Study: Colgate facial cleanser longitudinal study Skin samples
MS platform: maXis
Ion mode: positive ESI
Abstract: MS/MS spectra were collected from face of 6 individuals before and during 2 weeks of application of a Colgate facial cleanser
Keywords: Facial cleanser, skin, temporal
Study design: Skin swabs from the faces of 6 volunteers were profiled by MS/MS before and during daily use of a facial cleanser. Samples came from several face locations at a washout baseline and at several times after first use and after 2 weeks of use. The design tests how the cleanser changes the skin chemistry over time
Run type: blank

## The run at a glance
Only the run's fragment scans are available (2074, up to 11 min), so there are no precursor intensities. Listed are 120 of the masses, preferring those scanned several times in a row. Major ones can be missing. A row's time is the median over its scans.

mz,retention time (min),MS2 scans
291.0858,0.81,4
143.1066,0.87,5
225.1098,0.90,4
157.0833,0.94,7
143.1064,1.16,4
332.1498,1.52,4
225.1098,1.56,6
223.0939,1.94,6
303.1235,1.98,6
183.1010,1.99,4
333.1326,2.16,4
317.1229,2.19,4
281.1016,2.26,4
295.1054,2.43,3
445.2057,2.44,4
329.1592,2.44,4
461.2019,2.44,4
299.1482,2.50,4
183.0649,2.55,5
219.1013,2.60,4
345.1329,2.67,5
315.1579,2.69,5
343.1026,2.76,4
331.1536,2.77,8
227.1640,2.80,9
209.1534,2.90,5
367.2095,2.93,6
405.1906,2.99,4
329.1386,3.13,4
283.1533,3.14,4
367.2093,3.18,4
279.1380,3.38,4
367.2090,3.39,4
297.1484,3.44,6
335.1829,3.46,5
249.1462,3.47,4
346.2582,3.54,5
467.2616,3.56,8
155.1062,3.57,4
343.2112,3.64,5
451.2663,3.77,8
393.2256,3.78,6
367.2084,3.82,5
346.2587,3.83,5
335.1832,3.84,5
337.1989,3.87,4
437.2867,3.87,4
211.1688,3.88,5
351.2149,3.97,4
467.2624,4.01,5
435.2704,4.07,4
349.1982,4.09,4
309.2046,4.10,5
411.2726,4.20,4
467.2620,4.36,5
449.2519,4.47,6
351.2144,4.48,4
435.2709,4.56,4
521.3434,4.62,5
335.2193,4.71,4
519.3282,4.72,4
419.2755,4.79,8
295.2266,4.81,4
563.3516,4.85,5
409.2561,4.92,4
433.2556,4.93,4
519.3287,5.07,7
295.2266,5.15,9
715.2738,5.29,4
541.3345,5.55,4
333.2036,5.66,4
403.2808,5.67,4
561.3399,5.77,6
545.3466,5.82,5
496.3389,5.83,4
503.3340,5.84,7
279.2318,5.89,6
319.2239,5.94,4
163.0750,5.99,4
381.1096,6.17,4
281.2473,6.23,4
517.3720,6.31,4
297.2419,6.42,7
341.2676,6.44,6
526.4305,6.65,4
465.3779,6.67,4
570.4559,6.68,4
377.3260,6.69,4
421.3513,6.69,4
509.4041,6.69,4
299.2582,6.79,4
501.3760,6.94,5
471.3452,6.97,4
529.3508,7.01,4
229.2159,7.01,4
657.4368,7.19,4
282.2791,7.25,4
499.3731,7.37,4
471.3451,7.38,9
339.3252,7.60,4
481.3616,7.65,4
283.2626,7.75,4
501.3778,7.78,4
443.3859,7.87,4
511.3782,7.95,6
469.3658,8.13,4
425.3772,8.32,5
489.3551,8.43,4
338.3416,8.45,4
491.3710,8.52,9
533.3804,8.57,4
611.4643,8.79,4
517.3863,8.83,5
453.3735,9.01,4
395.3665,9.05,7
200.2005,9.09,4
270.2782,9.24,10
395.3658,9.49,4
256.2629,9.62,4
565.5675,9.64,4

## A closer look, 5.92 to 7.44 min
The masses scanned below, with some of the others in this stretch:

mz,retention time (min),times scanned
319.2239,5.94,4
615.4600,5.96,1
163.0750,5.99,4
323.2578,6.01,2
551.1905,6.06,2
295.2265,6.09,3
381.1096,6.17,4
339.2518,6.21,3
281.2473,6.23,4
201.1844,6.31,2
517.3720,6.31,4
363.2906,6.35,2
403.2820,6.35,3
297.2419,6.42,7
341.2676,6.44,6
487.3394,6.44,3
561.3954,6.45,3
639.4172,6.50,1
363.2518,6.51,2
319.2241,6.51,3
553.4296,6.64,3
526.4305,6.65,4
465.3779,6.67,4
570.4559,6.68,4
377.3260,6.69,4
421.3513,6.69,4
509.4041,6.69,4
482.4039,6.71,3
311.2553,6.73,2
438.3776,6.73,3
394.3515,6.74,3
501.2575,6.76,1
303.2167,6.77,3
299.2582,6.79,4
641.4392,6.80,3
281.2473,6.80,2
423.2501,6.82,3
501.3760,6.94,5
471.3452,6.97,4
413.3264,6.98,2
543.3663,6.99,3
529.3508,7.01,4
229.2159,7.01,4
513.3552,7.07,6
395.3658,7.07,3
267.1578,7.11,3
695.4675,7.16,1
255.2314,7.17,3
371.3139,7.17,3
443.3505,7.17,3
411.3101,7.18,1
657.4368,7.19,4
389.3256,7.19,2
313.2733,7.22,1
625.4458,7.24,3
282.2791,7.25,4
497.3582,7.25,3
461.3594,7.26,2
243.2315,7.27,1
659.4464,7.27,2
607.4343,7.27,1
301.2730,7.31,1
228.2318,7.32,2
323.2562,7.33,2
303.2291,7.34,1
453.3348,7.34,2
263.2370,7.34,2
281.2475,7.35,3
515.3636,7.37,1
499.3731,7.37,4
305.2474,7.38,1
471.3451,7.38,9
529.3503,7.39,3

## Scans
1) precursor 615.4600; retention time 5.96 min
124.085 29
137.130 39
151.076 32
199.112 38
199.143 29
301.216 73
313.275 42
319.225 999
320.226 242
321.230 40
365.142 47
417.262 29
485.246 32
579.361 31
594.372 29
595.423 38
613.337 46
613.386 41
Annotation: Ion formula C36H64NaO6+; adduct and structure open. (p = 0.96).
Assigned peaks:
- 301.216 = C20H29O2+
- 313.275 = C19H37O3+

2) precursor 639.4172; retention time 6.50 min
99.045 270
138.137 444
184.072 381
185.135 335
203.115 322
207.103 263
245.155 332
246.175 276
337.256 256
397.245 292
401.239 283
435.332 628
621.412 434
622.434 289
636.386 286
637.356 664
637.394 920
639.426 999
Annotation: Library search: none. No formula scored well. By mass alone: 99.045 C5H7O2+.

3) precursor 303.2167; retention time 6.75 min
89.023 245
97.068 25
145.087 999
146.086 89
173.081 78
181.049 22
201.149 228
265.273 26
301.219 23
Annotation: Likely formula C16H30O5 ([M+H]+, ion C16H31O5+). (p = 0.97).
Candidates for C16H30O5 [M+H]+, with the chance of each:
- dibutyl 2-butoxybutanedioate, CCCCOC(=O)CC(OCCCC)C(=O)OCCCC: 50%
- bis(2-methylpropyl) 2-(2-methylpropoxy)butanedioate, CC(C)COC(=O)CC(OCC(C)C)C(=O)OCC(C)C: 15%
- something else: 35%
Assigned peaks:
- 89.023 = C3H5O3+
- 145.087 = C7H13O3+ (loss of C9H18O2)
- 173.081 = C8H13O4+ (loss of C8H18O)
- 201.149 = C11H21O3+ (loss of C5H10O2)

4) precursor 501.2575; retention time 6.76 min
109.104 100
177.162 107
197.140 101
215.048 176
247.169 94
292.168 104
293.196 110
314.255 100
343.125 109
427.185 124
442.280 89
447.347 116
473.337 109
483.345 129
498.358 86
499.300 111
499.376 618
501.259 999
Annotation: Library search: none. No formula scored well.

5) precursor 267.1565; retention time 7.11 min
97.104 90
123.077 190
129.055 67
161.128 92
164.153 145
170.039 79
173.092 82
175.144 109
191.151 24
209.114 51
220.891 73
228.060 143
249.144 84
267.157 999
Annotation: Tentative composition C15H23O4+. A better scan would help confirm this.

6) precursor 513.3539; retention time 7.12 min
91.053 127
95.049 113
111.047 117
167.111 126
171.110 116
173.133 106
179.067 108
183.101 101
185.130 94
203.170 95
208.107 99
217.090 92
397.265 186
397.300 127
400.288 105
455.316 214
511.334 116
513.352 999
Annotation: Tentative composition C30H50NaO5+. A better scan would help confirm this.

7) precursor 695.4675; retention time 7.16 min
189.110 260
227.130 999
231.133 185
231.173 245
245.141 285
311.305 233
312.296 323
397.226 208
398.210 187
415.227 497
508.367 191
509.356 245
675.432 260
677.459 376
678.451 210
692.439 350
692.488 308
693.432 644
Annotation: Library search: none. No formula scored well. Neutral losses: H2O to 677.459.

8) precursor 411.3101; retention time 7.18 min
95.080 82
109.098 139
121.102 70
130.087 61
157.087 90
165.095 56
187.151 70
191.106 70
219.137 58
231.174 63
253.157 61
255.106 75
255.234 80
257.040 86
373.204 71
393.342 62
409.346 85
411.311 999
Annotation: Tentative composition C22H44NaO5+. Another ion of the same compound would help confirm this.

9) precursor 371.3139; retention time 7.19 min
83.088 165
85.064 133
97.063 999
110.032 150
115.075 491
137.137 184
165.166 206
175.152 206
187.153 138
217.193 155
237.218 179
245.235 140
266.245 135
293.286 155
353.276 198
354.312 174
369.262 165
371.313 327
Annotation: Tentative composition C22H43O4+. Some main peaks are unassigned, so the spectrum may be mixed.

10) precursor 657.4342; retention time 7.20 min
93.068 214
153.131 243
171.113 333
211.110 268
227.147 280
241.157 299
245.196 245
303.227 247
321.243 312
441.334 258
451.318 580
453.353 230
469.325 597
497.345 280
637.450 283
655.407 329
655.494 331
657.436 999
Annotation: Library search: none. No formula scored well.

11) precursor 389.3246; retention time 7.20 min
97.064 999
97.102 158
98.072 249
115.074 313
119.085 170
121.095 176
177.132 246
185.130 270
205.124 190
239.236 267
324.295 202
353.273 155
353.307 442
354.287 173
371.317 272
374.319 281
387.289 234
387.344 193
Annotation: Tentative composition C22H45O5+. Another ion of the same compound would help confirm this.

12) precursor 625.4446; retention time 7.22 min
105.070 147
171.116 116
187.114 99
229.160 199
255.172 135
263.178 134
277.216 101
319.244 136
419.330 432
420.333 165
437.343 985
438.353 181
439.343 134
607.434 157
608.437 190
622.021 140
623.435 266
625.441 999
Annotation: Tentative composition C39H61O6+. (p = 0.80).
Candidates for C39H60O6 [M+H]+, with the chance of each:
- CC=C(C)C(=O)OC1CC(C)(C)CC2C3=CCC4C5(C)CCC(OC(=O)CCC)C(C)(C)C5CCC4(C)C3(C)CCC12C(=O)O: 18%
- CCCC(=O)OC1CCC2(C)C(CCC3(C)C2CC=C2C4CC(C)(C)CC(OC(=O)C=C(C)C)C4(C(=O)O)CCC23C)C1(C)C: 18%
- CC(C)=CC(=O)OC1CC(C)(C)CC2C3=CCC4C5(C)CCC(OC(=O)C(C)C)C(C)(C)C5CCC4(C)C3(C)CCC12C(=O)O: 18%
- CC=C(C)C(=O)OC1CC(C)(C)CC2C3=CCC4C5(C)CCC(OC(=O)C(C)C)C(C)(C)C5CCC4(C)C3(C)CCC12C(=O)O: 10%
- something else: 36%
Assigned peaks:
- 105.070 = C8H9+
- 171.116 = C13H15+
- 229.160 = C16H21O+
- 255.172 = C18H23O+
- 263.178 = C20H23+
- 277.216 = C18H29O2+
- 319.244 = C24H31+
- 419.330 = C30H43O+
- 437.343 = C30H45O2+ (loss of C9H16O4)
- 439.343 = C26H47O5+ (loss of C13H14O)
- 607.434 = C39H59O5+ (loss of H2O)

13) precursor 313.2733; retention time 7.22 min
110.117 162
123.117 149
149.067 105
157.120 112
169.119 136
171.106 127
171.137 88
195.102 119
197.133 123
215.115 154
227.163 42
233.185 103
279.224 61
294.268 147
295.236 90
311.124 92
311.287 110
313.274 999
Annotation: Tentative composition C19H37O3+. A better scan would help confirm this. Some main peaks are unassigned, so the spectrum may be mixed.

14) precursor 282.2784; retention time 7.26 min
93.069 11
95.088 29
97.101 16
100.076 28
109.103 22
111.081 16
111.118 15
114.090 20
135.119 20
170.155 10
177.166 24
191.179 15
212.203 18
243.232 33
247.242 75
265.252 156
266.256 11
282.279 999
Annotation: Ion formula C18H36NO+; adduct and structure open. (p = 1.00).
Assigned peaks:
- 93.069 = C7H9+
- 97.101 = C7H13+ (loss of C11H23NO)
- 100.076 = C5H10NO+ (loss of C13H26)
- 111.081 = C7H11O+ (loss of C11H25N)
- 111.118 = C8H15+ (loss of C10H21NO)
- 114.090 = C6H12NO+ (loss of C12H24)
- 170.155 = C10H20NO+ (loss of C8H16)
- 247.242 = C18H31+ (loss of H2O + NH3)
- 265.252 = C18H33O+ (loss of NH3)
- 282.279 = C18H36NO+ (precursor)

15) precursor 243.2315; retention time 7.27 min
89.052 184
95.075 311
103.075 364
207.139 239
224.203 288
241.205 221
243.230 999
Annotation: Likely formula C15H30O2 ([M+H]+, ion C15H31O2+).

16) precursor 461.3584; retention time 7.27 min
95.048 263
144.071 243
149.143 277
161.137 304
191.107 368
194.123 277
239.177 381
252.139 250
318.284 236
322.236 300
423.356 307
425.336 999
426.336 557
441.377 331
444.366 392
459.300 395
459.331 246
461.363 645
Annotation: Ion formula C29H49O4+; adduct and structure open. A better scan would help confirm this. Some main peaks are unassigned, so the spectrum may be mixed.

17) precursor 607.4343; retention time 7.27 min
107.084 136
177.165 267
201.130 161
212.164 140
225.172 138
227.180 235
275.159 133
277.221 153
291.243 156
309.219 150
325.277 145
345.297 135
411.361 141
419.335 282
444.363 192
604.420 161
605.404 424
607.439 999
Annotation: Tentative composition C39H59O5+. Another ion of the same compound would help confirm this. Some main peaks are unassigned, so the spectrum may be mixed.

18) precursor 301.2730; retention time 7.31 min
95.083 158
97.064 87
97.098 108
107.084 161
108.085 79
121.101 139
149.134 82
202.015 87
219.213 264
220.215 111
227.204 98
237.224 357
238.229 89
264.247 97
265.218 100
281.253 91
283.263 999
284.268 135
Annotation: Ion formula C18H37O3+; adduct and structure open. A better scan would help confirm this. (p = 0.95).
Candidates for C18H36O3 [M+H]+, with the chance of each:
- 2-hydroxyoctadecanoate, CCCCCCCCCCCCCCCCC(O)C(=O)O: 21%
- 8-hydroxyoctadecanoic acid, CCCCCCCCCCC(O)CCCCCCC(=O)O: 6%
- 7-hydroxyoctadecanoic acid, CCCCCCCCCCCC(O)CCCCCC(=O)O: 6%
- 10(S)-Hydroxyoctadecanoic acid, CCCCCCCCC(O)CCCCCCCCC(=O)O: 6%
- ethyl 11-hydroxyhexadecanoate, CCCCCC(O)CCCCCCCCCC(=O)OCC: 5%
- something else: 56%
Assigned peaks:
- 97.064 = C6H9O+
- 107.084 = C8H11+
- 121.101 = C9H13+
- 283.263 = C18H35O2+ (loss of H2O)

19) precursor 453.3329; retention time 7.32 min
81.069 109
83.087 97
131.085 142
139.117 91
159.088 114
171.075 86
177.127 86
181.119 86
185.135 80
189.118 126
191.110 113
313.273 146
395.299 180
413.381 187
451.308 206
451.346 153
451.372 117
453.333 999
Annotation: Tentative composition C30H45O3+. A better scan would help confirm this.

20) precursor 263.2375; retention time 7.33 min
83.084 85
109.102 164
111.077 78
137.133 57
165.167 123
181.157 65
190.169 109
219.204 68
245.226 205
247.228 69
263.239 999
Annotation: Tentative composition C18H31O+. (p = 0.76).
Assigned peaks:
- 83.084 = C6H11+ (loss of C12H20O)
- 109.102 = C8H13+ (loss of C10H18O)
- 137.133 = C10H17+ (loss of C8H14O)
- 181.157 = C12H21O+ (loss of C6H10)
- 245.226 = C18H29+ (loss of H2O)
- 263.239 = C18H31O+ (precursor)

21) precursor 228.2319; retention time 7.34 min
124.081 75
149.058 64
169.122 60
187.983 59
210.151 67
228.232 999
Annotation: Tentative composition C14H30NO+. A better scan would help confirm this.

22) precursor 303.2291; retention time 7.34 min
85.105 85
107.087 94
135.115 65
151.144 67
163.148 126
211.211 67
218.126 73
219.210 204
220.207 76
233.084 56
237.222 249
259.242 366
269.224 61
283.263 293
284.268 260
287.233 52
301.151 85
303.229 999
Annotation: Tentative composition C20H31O2+. A better scan would help confirm this.

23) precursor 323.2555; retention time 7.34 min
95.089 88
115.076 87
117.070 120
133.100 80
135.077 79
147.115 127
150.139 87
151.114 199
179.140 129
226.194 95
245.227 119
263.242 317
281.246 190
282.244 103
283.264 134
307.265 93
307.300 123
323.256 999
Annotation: Ion formula C20H35O3+; adduct and structure open. A better scan would help confirm this.

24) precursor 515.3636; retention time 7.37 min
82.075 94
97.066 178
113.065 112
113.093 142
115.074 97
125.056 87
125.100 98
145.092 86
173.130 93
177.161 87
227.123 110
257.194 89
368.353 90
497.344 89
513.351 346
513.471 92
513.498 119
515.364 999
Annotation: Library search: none. No formula scored well. By mass alone: 97.066 C6H9O+.

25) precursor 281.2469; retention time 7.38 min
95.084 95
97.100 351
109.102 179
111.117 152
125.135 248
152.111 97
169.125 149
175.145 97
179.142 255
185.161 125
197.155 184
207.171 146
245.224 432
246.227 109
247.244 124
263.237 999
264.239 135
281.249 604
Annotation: Ion formula C18H33O2+; adduct and structure open. A better scan would help confirm this. (p = 0.98).
Assigned peaks:
- 97.100 = C7H13+ (loss of C11H20O2)
- 111.117 = C8H15+ (loss of C10H18O2)
- 179.142 = C12H19O+ (loss of C6H14O)
- 245.224 = C18H29+ (loss of 2 H2O)
- 263.237 = C18H31O+ (loss of H2O)
- 281.249 = C18H33O2+ (precursor)

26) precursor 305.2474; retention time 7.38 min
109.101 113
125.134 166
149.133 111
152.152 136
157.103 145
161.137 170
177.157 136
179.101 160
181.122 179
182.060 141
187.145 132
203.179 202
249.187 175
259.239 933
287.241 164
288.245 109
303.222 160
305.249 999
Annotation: Likely formula C20H32O2 ([M+H]+, ion C20H33O2+).

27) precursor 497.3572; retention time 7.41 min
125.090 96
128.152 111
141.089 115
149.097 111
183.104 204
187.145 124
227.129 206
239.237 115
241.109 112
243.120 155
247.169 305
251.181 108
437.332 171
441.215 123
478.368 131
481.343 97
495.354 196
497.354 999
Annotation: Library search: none. No formula scored well. By mass alone: 149.097 C10H13O+.

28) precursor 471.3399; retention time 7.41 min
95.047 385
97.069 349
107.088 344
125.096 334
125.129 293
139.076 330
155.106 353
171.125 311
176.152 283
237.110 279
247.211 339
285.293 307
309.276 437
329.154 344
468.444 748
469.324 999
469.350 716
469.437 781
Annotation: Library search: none. No formula scored well.

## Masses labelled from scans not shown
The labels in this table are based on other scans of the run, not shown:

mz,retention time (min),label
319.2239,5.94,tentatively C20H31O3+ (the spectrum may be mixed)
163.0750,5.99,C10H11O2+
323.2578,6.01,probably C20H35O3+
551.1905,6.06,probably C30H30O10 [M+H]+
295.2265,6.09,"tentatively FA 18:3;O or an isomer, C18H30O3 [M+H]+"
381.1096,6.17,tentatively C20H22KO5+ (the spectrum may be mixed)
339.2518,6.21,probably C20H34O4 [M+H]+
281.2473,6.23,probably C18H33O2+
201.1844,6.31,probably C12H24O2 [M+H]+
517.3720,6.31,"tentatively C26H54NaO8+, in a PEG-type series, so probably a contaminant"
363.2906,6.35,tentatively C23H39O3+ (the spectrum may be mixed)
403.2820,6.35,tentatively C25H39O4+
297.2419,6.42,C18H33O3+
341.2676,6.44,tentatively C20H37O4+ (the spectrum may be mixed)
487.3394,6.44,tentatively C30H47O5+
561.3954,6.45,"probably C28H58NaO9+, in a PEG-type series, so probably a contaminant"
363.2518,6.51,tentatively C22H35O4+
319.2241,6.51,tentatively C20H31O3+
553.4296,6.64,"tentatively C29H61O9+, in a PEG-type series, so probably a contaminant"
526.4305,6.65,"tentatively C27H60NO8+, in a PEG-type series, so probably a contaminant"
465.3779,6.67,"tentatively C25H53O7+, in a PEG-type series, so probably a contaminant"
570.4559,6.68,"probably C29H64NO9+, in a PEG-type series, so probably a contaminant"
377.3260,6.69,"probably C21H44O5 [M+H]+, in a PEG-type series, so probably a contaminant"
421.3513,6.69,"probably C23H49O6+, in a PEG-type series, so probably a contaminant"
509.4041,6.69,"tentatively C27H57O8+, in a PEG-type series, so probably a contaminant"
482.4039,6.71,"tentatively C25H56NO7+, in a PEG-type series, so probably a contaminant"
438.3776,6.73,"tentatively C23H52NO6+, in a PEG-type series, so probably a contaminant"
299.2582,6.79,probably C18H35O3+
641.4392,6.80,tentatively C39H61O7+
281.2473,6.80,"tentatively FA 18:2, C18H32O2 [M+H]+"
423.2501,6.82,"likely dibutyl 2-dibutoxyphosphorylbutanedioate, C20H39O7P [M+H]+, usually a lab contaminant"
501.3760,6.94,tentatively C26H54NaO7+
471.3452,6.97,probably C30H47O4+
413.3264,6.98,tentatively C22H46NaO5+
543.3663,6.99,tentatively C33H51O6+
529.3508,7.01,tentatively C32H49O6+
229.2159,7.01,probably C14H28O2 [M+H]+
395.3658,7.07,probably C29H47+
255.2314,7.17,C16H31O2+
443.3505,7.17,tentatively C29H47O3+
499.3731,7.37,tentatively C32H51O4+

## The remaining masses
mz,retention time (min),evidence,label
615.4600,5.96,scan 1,C36H64NaO6+
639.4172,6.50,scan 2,unassigned
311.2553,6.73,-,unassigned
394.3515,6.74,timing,"probably [M+NH4]+ of the molecule that gives 377.3260 (C21H44O5), in a PEG-type series, so probably a contaminant"
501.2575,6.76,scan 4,unassigned
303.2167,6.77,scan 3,probably C16H30O5 [M+H]+
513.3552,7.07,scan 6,tentatively C30H50NaO5+
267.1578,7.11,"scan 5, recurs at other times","tentatively C15H23O4+ (perhaps background, or a peak's tail)"
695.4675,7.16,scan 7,unassigned
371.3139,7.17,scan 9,tentatively C22H43O4+ (the spectrum may be mixed)
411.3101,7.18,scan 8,tentatively C22H44NaO5+
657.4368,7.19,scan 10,unassigned
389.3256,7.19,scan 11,tentatively C22H45O5+
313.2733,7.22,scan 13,tentatively C19H37O3+ (the spectrum may be mixed)
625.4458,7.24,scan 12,tentatively C39H61O6+
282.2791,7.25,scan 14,C18H36NO+
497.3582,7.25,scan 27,unassigned
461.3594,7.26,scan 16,probably C29H49O4+ (the spectrum may be mixed)
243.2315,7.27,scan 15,probably C15H30O2 [M+H]+
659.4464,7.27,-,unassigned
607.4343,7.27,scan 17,tentatively C39H59O5+ (the spectrum may be mixed)
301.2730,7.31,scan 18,probably C18H37O3+
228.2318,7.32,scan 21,tentatively C14H30NO+
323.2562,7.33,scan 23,probably C20H35O3+
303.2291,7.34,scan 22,tentatively C20H31O2+
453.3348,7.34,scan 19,tentatively C30H45O3+
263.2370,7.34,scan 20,tentatively C18H31O+
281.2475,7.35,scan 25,probably C18H33O2+
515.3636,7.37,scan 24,unassigned
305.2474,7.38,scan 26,probably C20H32O2 [M+H]+
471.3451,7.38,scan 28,unassigned
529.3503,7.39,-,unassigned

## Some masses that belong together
- At 6.69 min, 2 masses probably come from one molecule, C21H44O5, in a PEG-type series, so probably a contaminant: 377.3260 [M+H]+ and 394.3515 [M+NH4]+.